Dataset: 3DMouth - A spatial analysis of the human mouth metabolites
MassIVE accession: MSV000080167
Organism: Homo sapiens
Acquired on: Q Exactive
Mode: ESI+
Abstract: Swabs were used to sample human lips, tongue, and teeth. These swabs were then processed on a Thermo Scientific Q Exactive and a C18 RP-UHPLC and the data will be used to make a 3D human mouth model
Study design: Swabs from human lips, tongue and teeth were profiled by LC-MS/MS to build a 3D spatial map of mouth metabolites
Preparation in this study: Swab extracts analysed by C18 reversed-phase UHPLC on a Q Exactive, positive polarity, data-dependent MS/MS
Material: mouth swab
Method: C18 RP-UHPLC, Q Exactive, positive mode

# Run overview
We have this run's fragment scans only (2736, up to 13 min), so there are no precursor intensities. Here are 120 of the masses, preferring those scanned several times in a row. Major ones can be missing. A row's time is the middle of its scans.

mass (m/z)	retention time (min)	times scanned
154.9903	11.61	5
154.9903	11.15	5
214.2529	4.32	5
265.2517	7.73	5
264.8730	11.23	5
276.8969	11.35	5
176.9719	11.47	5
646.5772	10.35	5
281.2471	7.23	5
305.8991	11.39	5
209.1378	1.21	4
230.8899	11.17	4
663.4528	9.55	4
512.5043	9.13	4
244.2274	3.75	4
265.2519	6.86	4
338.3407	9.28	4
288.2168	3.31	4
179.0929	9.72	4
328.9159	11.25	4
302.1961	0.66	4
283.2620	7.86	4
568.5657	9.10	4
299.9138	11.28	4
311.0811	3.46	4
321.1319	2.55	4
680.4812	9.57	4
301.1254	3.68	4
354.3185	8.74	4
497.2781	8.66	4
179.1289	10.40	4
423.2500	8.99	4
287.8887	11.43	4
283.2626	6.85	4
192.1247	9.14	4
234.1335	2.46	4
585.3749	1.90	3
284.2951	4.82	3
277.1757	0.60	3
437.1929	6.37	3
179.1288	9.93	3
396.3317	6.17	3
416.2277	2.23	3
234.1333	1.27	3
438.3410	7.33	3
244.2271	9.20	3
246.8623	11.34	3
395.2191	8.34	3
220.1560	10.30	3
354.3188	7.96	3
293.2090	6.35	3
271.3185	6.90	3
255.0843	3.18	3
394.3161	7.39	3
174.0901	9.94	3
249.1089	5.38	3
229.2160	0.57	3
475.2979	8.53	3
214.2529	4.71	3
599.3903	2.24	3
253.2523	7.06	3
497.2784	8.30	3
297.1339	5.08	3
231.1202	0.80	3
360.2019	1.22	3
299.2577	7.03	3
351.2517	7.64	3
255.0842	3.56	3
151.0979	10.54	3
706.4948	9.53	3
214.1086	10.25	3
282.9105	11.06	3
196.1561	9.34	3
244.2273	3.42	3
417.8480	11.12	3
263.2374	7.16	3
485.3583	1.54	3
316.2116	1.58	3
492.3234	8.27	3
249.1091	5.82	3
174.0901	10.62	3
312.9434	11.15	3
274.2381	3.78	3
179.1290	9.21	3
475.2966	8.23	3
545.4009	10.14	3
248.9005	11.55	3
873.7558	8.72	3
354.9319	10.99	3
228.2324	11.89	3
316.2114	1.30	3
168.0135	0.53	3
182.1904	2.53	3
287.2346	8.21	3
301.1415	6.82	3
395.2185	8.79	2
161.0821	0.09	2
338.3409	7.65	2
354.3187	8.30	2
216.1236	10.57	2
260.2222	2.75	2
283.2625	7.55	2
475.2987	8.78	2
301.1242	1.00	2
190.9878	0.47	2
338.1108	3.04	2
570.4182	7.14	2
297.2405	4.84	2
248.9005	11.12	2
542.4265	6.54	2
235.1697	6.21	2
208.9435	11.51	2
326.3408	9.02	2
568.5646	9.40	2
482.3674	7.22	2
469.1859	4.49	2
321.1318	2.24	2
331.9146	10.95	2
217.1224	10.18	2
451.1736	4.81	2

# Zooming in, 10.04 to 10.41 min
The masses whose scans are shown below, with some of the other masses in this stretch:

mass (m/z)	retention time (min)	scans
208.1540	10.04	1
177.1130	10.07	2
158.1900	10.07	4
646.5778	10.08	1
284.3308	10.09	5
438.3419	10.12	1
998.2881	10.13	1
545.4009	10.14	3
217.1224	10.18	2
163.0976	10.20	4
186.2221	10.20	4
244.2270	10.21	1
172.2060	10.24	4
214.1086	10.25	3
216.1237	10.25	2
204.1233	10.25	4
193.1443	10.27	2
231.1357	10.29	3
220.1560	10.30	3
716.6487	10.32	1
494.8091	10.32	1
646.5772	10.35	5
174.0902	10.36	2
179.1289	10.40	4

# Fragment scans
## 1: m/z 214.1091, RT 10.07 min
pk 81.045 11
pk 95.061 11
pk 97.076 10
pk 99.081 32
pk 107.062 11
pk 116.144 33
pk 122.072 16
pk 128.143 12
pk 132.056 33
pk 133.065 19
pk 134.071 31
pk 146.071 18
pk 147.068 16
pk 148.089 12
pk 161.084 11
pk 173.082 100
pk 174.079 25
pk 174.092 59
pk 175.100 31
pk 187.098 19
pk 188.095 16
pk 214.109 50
Ion formula C11H12N5+; adduct and structure open. This scan alone may not settle the call. (p = 0.94).
Annotated peaks:
- 81.045 C4H5N2+
- 95.061 C5H7N2+
- 97.076 C5H9N2+
- 107.062 C6H7N2+
- 122.072 C6H8N3+ (C5H4N2 lost)
- 132.056 C7H6N3+ (C4H6N2 lost)
- 134.071 C7H8N3+ (C4H4N2 lost)
- 146.071 C8H8N3+ (C3H4N2 lost)
- 147.068 C7H7N4+ (C4H5N lost)
- 148.089 C8H10N3+ (C3H2N2 lost)
- 161.084 C8H9N4+ (C3H3N lost)
- 173.082 C9H9N4+ (C2H3N lost)
- 174.079 C8H8N5+ (C3H4 lost)
- 175.100 C9H11N4+ (C2HN lost)
- 187.098 C10H11N4+ (HCN lost)
- 188.095 C9H10N5+ (C2H2 lost)
- 214.109 precursor

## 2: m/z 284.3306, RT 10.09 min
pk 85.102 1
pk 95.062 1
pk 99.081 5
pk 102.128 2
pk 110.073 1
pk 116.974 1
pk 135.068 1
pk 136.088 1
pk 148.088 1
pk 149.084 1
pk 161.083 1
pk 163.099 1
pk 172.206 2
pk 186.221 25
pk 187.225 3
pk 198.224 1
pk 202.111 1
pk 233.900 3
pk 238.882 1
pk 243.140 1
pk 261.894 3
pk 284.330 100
Best ion formula, uncertain: C19H42N+. This scan alone may not settle the call. (p = 0.81).
Annotated peaks:
- 85.102 C6H13+
- 102.128 C6H16N+
- 172.206 C11H26N+
- 186.221 C12H28N+ (C7H14 lost)
- 198.224 C13H28N+ (C6H14 lost)
- 284.330 precursor

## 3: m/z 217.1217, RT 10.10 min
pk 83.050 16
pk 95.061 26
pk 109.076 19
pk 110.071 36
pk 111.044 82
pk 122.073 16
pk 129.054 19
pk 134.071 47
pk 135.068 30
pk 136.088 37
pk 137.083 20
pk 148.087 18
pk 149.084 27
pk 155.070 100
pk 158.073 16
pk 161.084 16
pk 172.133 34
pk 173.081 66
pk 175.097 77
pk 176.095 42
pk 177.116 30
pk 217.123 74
No formula scored well. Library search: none.

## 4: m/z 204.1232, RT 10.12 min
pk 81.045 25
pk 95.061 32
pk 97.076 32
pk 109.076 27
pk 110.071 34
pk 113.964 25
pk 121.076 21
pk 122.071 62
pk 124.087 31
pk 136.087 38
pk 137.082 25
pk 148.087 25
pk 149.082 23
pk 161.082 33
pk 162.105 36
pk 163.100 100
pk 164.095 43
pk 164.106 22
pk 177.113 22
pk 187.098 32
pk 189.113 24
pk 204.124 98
Ion formula C10H14N5+; adduct and structure open. (p = 1.00).
Annotated peaks:
- 81.045 C4H5N2+
- 95.061 C5H7N2+
- 97.076 C5H9N2+
- 109.076 C6H9N2+ (C4H5N3 lost)
- 110.071 C5H8N3+ (C5H6N2 lost)
- 121.076 C7H9N2+ (C3H5N3 lost)
- 122.071 C6H8N3+ (C4H6N2 lost)
- 124.087 C6H10N3+ (C4H4N2 lost)
- 136.087 C7H10N3+ (C3H4N2 lost)
- 137.082 C6H9N4+ (C4H5N lost)
- 148.087 C8H10N3+ (C2H4N2 lost)
- 149.082 C7H9N4+ (C3H5N lost)
- 161.082 C8H9N4+ (C2H5N lost)
- 162.105 C9H12N3+ (CH2N2 lost)
- 163.100 C8H11N4+ (C2H3N lost)
- 164.095 C7H10N5+ (C3H4 lost)
- 187.098 C10H11N4+ (NH3 lost)
- 204.124 precursor

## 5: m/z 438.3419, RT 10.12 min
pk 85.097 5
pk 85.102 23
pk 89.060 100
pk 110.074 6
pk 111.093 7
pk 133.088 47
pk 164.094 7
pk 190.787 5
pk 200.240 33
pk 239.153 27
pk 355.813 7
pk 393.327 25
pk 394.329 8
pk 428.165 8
Best ion formula, uncertain: C22H48NO7+. The call may need more than this one scan. (p = 0.60).
Annotated peaks:
- 85.102 C6H13+
- 89.060 C4H9O2+
- 133.088 C6H13O3+
- 164.094 C6H14NO4+
- 200.240 C13H30N+

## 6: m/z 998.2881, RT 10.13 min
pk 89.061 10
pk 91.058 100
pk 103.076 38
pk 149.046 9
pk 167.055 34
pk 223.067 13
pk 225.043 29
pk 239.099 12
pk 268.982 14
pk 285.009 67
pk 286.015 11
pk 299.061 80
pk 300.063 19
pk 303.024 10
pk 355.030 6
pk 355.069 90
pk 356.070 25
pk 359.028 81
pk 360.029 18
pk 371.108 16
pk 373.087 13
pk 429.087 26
Reads as siloxane background ion. (p = 0.95)

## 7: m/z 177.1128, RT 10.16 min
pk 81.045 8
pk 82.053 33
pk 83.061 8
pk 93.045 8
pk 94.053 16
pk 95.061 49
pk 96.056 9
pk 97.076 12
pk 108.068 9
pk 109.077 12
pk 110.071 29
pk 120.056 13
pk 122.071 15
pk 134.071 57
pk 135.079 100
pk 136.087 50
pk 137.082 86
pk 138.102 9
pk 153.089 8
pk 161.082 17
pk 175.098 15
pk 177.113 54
Ion formula C9H13N4+; adduct and structure open. (p = 0.99).
Annotated peaks:
- 81.045 C4H5N2+ (C5H8N2 lost)
- 83.061 C4H7N2+ (C5H6N2 lost)
- 93.045 C5H5N2+ (C4H8N2 lost)
- 95.061 C5H7N2+ (C4H6N2 lost)
- 96.056 C4H6N3+ (C5H7N lost)
- 97.076 C5H9N2+ (C4H4N2 lost)
- 109.077 C6H9N2+ (C3H4N2 lost)
- 110.071 C5H8N3+ (C4H5N lost)
- 120.056 C6H6N3+ (C3H7N lost)
- 122.071 C6H8N3+ (C3H5N lost)
- 134.071 C7H8N3+ (C2H5N lost)
- 136.087 C7H10N3+ (C2H3N lost)
- 137.082 C6H9N4+ (C3H4 lost)
- 138.102 C7H12N3+ (C2HN lost)
- 161.082 C8H9N4+ (CH4 lost)
- 177.113 precursor

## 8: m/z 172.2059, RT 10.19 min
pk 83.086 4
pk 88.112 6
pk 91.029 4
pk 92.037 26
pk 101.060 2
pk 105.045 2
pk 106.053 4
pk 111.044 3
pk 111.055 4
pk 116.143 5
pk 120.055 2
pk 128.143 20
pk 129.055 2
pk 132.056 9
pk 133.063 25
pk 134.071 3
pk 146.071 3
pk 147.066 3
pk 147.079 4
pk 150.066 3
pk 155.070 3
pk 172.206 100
Best ion formula, uncertain: C11H26N+. The call may need more than this one scan.

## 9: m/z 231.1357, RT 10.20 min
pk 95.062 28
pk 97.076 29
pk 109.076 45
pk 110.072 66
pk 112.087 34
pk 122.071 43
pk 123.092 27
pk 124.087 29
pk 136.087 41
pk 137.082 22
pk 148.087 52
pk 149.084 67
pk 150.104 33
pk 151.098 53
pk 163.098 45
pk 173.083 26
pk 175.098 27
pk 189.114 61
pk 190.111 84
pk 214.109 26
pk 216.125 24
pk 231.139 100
Neutral losses: NH3 to 214.109. Candidate ion formulas, none certain: C11H15N6+, score 0.66. If C11H15N6+: assigned product ions: 214.109 C11H12N5+, 190.111 C9H12N5+, 189.114 C10H13N4+, 175.098 C9H11N4+, 173.083 C9H9N4+, 163.098 C8H11N4+, 151.098 C7H11N4+, 150.104 C8H12N3+, 149.084 C7H9N4+, 148.087 C8H10N3+, 137.082 C6H9N4+, 136.087 C7H10N3+, 124.087 C6H10N3+, 123.092 C7H11N2+, 122.071 C6H8N3+, 112.087 C5H10N3+, 110.072 C5H8N3+, 109.076 C6H9N2+, 97.076 C5H9N2+, 95.062 C5H7N2+. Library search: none.

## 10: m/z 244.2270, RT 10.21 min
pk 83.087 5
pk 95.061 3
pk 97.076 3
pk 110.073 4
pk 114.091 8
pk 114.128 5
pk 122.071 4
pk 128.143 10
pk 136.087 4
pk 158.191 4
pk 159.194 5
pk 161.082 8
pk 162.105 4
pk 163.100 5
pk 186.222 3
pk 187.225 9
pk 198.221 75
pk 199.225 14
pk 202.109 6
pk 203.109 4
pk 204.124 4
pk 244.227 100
Likely formula C14H29NO2 ([M+H]+, ion C14H30NO2+). (p = 0.98).
Annotated peaks:
- 83.087 C6H11+
- 114.091 C6H12NO+
- 114.128 C7H16N+
- 128.143 C8H18N+
- 158.191 C10H24N+ (C4H6O2 lost)
- 186.222 C12H28N+ (C2H2O2 lost)
- 198.221 C13H28N+ (CH2O2 lost)
- 244.227 precursor
Candidates for C14H29NO2 [M+H]+, with the chance of each:
- CCCCCCCCNC(C(=O)O)C(C)CC (0.09)
- CCCCCCNC(CCCCCC)C(=O)O (in silico) (0.03)
- none of these (0.88)

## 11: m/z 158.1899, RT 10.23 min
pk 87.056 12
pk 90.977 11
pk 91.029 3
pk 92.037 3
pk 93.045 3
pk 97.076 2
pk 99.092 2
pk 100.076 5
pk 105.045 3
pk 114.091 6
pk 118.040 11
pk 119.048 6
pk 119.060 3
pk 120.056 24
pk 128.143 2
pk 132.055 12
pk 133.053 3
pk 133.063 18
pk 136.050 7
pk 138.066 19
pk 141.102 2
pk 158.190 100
By mass alone: 128.143 C8H18N+. No formula scored well. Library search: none.

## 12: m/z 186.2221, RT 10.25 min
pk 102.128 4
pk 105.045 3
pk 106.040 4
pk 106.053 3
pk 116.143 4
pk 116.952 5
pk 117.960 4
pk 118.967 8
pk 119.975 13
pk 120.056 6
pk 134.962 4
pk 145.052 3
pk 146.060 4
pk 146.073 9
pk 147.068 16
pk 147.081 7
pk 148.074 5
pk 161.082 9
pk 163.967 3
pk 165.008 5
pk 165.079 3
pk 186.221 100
Best ion formula, uncertain: C12H28N+. Possibly formed in the source.

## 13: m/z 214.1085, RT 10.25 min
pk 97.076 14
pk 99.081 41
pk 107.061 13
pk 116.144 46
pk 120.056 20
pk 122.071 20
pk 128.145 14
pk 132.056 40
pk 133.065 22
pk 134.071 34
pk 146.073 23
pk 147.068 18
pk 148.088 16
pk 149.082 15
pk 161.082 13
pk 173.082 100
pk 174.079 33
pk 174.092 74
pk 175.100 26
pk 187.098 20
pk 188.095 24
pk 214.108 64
Ion formula C11H12N5+; adduct and structure open. This scan alone may not settle the call. (p = 0.93).
Annotated peaks:
- 97.076 C5H9N2+
- 107.061 C6H7N2+
- 120.056 C6H6N3+ (C5H6N2 lost)
- 122.071 C6H8N3+ (C5H4N2 lost)
- 132.056 C7H6N3+ (C4H6N2 lost)
- 134.071 C7H8N3+ (C4H4N2 lost)
- 146.073 C8H8N3+ (C3H4N2 lost)
- 147.068 C7H7N4+ (C4H5N lost)
- 148.088 C8H10N3+ (C3H2N2 lost)
- 149.082 C7H9N4+ (C4H3N lost)
- 161.082 C8H9N4+ (C3H3N lost)
- 173.082 C9H9N4+ (C2H3N lost)
- 174.079 C8H8N5+ (C3H4 lost)
- 175.100 C9H11N4+ (C2HN lost)
- 187.098 C10H11N4+ (HCN lost)
- 188.095 C9H10N5+ (C2H2 lost)
- 214.108 precursor

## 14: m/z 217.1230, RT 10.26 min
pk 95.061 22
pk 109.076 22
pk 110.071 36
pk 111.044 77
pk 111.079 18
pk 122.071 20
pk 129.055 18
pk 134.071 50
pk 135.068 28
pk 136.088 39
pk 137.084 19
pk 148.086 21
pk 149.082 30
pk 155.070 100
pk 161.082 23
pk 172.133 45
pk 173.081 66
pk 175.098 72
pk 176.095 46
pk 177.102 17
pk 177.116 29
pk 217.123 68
Best ion formula, uncertain: C14H17O2+. The call may need more than this one scan. Much of the strong signal is not assigned to this ion.

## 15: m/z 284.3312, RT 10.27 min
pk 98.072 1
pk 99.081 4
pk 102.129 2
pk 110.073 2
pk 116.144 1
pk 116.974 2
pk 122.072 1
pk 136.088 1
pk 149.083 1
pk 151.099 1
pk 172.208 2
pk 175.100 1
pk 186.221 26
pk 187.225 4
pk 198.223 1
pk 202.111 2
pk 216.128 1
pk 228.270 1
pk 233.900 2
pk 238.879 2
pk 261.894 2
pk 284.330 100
Best ion formula, uncertain: C19H42N+. This scan alone may not settle the call. (p = 0.81).
Annotated peaks:
- 102.129 C6H16N+
- 172.208 C11H26N+
- 186.221 C12H28N+ (C7H14 lost)
- 284.330 precursor

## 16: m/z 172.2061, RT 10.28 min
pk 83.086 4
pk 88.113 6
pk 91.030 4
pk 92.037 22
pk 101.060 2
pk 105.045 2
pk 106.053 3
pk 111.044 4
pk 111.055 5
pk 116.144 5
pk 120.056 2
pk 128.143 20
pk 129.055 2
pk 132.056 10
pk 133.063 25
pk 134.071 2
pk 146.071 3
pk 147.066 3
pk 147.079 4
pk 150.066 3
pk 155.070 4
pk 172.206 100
Best ion formula, uncertain: C11H26N+. The call may need more than this one scan.

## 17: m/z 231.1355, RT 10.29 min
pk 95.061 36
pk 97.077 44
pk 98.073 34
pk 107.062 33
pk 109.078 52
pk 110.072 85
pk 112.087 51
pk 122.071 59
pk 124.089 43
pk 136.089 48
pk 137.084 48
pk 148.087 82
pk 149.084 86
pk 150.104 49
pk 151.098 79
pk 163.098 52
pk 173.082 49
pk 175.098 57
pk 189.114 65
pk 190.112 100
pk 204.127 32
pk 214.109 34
Neutral losses: NH3 to 214.109. By mass alone: 109.078 C6H9N2+. No formula scored well. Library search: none.

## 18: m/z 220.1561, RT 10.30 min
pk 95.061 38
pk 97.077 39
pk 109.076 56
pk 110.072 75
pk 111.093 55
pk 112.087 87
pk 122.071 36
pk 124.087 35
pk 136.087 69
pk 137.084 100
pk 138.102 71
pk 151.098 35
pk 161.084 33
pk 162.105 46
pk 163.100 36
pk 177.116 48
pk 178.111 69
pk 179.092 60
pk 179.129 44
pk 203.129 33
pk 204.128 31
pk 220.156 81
Best ion formula, uncertain: C11H18N5+. (p = 0.52).
Annotated peaks:
- 95.061 C5H7N2+
- 97.077 C5H9N2+
- 109.076 C6H9N2+
- 110.072 C5H8N3+
- 111.093 C6H11N2+
- 112.087 C5H10N3+
- 122.071 C6H8N3+ (C5H10N2 lost)
- 124.087 C6H10N3+ (C5H8N2 lost)
- 136.087 C7H10N3+ (C4H8N2 lost)
- 137.084 C6H9N4+ (C5H9N lost)
- 138.102 C7H12N3+ (C4H6N2 lost)
- 151.098 C7H11N4+ (C4H7N lost)
- 161.084 C8H9N4+ (C3H9N lost)
- 162.105 C9H12N3+ (C2H6N2 lost)
- 163.100 C8H11N4+ (C3H7N lost)
- 177.116 C9H13N4+ (C2H5N lost)
- 179.129 C9H15N4+ (C2H3N lost)
- 203.129 C11H15N4+ (NH3 lost)
- 220.156 precursor

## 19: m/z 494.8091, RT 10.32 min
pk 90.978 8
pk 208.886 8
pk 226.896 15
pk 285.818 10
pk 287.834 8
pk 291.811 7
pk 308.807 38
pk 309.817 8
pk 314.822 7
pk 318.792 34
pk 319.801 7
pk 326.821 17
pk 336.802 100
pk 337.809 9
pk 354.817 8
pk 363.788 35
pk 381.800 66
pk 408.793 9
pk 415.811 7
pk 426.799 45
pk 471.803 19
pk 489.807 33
Reads as inorganic or metal-containing ion. (p = 0.80)

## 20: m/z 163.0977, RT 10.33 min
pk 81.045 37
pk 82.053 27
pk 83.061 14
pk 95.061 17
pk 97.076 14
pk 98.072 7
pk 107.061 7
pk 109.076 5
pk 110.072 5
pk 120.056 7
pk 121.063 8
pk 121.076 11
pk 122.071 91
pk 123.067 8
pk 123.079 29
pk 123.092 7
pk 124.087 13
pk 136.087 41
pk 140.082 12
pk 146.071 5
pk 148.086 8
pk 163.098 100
Ion formula C8H11N4+; adduct and structure open. (p = 1.00).
Annotated peaks:
- 81.045 C4H5N2+ (C4H6N2 lost)
- 83.061 C4H7N2+ (C4H4N2 lost)
- 95.061 C5H7N2+ (C3H4N2 lost)
- 97.076 C5H9N2+ (C3H2N2 lost)
- 98.072 C4H8N3+ (C4H3N lost)
- 107.061 C6H7N2+ (C2H4N2 lost)
- 109.076 C6H9N2+ (C2H2N2 lost)
- 110.072 C5H8N3+ (C3H3N lost)
- 120.056 C6H6N3+ (C2H5N lost)
- 121.076 C7H9N2+ (CH2N2 lost)
- 122.071 C6H8N3+ (C2H3N lost)
- 123.067 C5H7N4+ (C3H4 lost)
- 123.092 C7H11N2+ (CN2 lost)
- 124.087 C6H10N3+ (C2HN lost)
- 136.087 C7H10N3+ (HCN lost)
- 146.071 C8H8N3+ (NH3 lost)
- 163.098 precursor

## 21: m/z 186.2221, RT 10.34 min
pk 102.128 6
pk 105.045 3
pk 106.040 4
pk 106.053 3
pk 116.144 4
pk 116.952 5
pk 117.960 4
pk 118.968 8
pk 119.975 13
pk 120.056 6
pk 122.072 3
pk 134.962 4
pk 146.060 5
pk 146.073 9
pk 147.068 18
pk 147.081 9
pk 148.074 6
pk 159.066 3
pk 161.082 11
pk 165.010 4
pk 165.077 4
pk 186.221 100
Best ion formula, uncertain: C12H28N+. Possibly formed in the source.

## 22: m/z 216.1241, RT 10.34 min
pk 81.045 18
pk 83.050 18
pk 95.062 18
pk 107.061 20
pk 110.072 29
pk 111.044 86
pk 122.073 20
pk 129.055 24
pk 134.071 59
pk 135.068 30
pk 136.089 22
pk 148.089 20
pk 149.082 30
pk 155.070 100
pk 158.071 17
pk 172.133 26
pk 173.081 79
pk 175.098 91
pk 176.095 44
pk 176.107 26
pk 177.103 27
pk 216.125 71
Best ion formula, uncertain: C9H15N5Na+. This ion alone may not settle the call. (p = 0.82).
Annotated peaks:
- 81.045 C4H5N2+
- 95.062 C5H7N2+
- 107.061 C6H7N2+
- 110.072 C5H8N3+
- 122.073 C6H8N3+ (C3H7N2Na lost)
- 134.071 C7H8N3+ (C2H7N2Na lost)
- 135.068 C6H7N4+ (C3H8NNa lost)
- 136.089 C7H10N3+ (C2H5N2Na lost)
- 148.089 C8H10N3+ (CH5N2Na lost)
- 173.081 C7H10N4Na+ (C2H5N lost)
- 216.125 precursor

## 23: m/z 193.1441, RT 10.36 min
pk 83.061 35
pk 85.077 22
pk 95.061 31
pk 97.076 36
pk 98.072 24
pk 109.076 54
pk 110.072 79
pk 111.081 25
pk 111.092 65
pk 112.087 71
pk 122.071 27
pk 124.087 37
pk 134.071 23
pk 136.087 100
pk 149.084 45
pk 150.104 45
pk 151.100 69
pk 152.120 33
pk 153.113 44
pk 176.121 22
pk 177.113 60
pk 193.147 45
Best ion formula, uncertain: C10H17N4+. (p = 0.81).
Annotated peaks:
- 83.061 C4H7N2+
- 85.077 C4H9N2+
- 95.061 C5H7N2+ (C5H10N2 lost)
- 97.076 C5H9N2+ (C5H8N2 lost)
- 98.072 C4H8N3+ (C6H9N lost)
- 109.076 C6H9N2+ (C4H8N2 lost)
- 110.072 C5H8N3+ (C5H9N lost)
- 111.092 C6H11N2+ (C4H6N2 lost)
- 112.087 C5H10N3+ (C5H7N lost)
- 122.071 C6H8N3+ (C4H9N lost)
- 124.087 C6H10N3+ (C4H7N lost)
- 134.071 C7H8N3+ (C3H9N lost)
- 136.087 C7H10N3+ (C3H7N lost)
- 149.084 C7H9N4+ (C3H8 lost)
- 150.104 C8H12N3+ (C2H5N lost)
- 151.100 C7H11N4+ (C3H6 lost)
- 152.120 C8H14N3+ (C2H3N lost)
- 153.113 C7H13N4+ (C3H4 lost)
- 176.121 C10H14N3+ (NH3 lost)
- 193.147 precursor

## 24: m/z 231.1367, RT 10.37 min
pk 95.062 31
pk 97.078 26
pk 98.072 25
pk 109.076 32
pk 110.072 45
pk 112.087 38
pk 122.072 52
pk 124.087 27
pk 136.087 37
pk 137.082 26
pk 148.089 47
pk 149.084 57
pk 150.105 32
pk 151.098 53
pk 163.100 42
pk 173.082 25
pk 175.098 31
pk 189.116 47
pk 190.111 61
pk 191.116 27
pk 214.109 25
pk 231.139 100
Best ion formula, uncertain: C11H15N6+. This ion alone may not settle the call. (p = 0.88).
Annotated peaks:
- 95.062 C5H7N2+
- 97.078 C5H9N2+
- 98.072 C4H8N3+
- 109.076 C6H9N2+
- 110.072 C5H8N3+
- 112.087 C5H10N3+
- 122.072 C6H8N3+
- 124.087 C6H10N3+
- 136.087 C7H10N3+ (C4H5N3 lost)
- 137.082 C6H9N4+ (C5H6N2 lost)
- 148.089 C8H10N3+ (C3H5N3 lost)
- 149.084 C7H9N4+ (C4H6N2 lost)
- 150.105 C8H12N3+ (C3H3N3 lost)
- 151.098 C7H11N4+ (C4H4N2 lost)
- 163.100 C8H11N4+ (C3H4N2 lost)
- 173.082 C9H9N4+ (C2H6N2 lost)
- 175.098 C9H11N4+ (C2H4N2 lost)
- 189.116 C10H13N4+ (CH2N2 lost)
- 214.109 C11H12N5+ (NH3 lost)
- 231.139 precursor

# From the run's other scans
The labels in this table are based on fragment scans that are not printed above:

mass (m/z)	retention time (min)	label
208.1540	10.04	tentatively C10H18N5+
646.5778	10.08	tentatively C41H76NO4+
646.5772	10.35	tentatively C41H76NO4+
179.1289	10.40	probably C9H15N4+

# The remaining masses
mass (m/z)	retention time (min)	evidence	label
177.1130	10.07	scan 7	C9H13N4+
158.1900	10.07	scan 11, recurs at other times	unknown (perhaps background, or a peak's tail)
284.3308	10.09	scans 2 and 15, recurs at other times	tentatively C19H42N+ (perhaps background, or a peak's tail)
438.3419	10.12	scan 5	tentatively C22H48NO7+
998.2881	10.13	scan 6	probably a siloxane background ion
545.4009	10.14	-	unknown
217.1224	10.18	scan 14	tentatively C14H17O2+ (the spectrum may be mixed)
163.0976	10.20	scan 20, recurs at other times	C8H11N4+ (perhaps background, or a peak's tail)
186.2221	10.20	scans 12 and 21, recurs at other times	tentatively C12H28N+ (perhaps background, or a peak's tail)
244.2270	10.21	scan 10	probably C14H29NO2 [M+H]+
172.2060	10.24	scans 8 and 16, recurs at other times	tentatively C11H26N+ (perhaps background, or a peak's tail)
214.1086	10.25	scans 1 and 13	probably C11H12N5+
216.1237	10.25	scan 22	tentatively C9H15N5Na+
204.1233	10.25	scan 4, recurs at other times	C10H14N5+ (perhaps background, or a peak's tail)
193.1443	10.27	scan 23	tentatively C10H17N4+
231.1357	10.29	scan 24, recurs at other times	tentatively C11H15N6+ (perhaps background, or a peak's tail)
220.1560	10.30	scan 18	tentatively C11H18N5+
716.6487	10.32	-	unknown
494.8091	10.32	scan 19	probably an inorganic or metal-containing ion
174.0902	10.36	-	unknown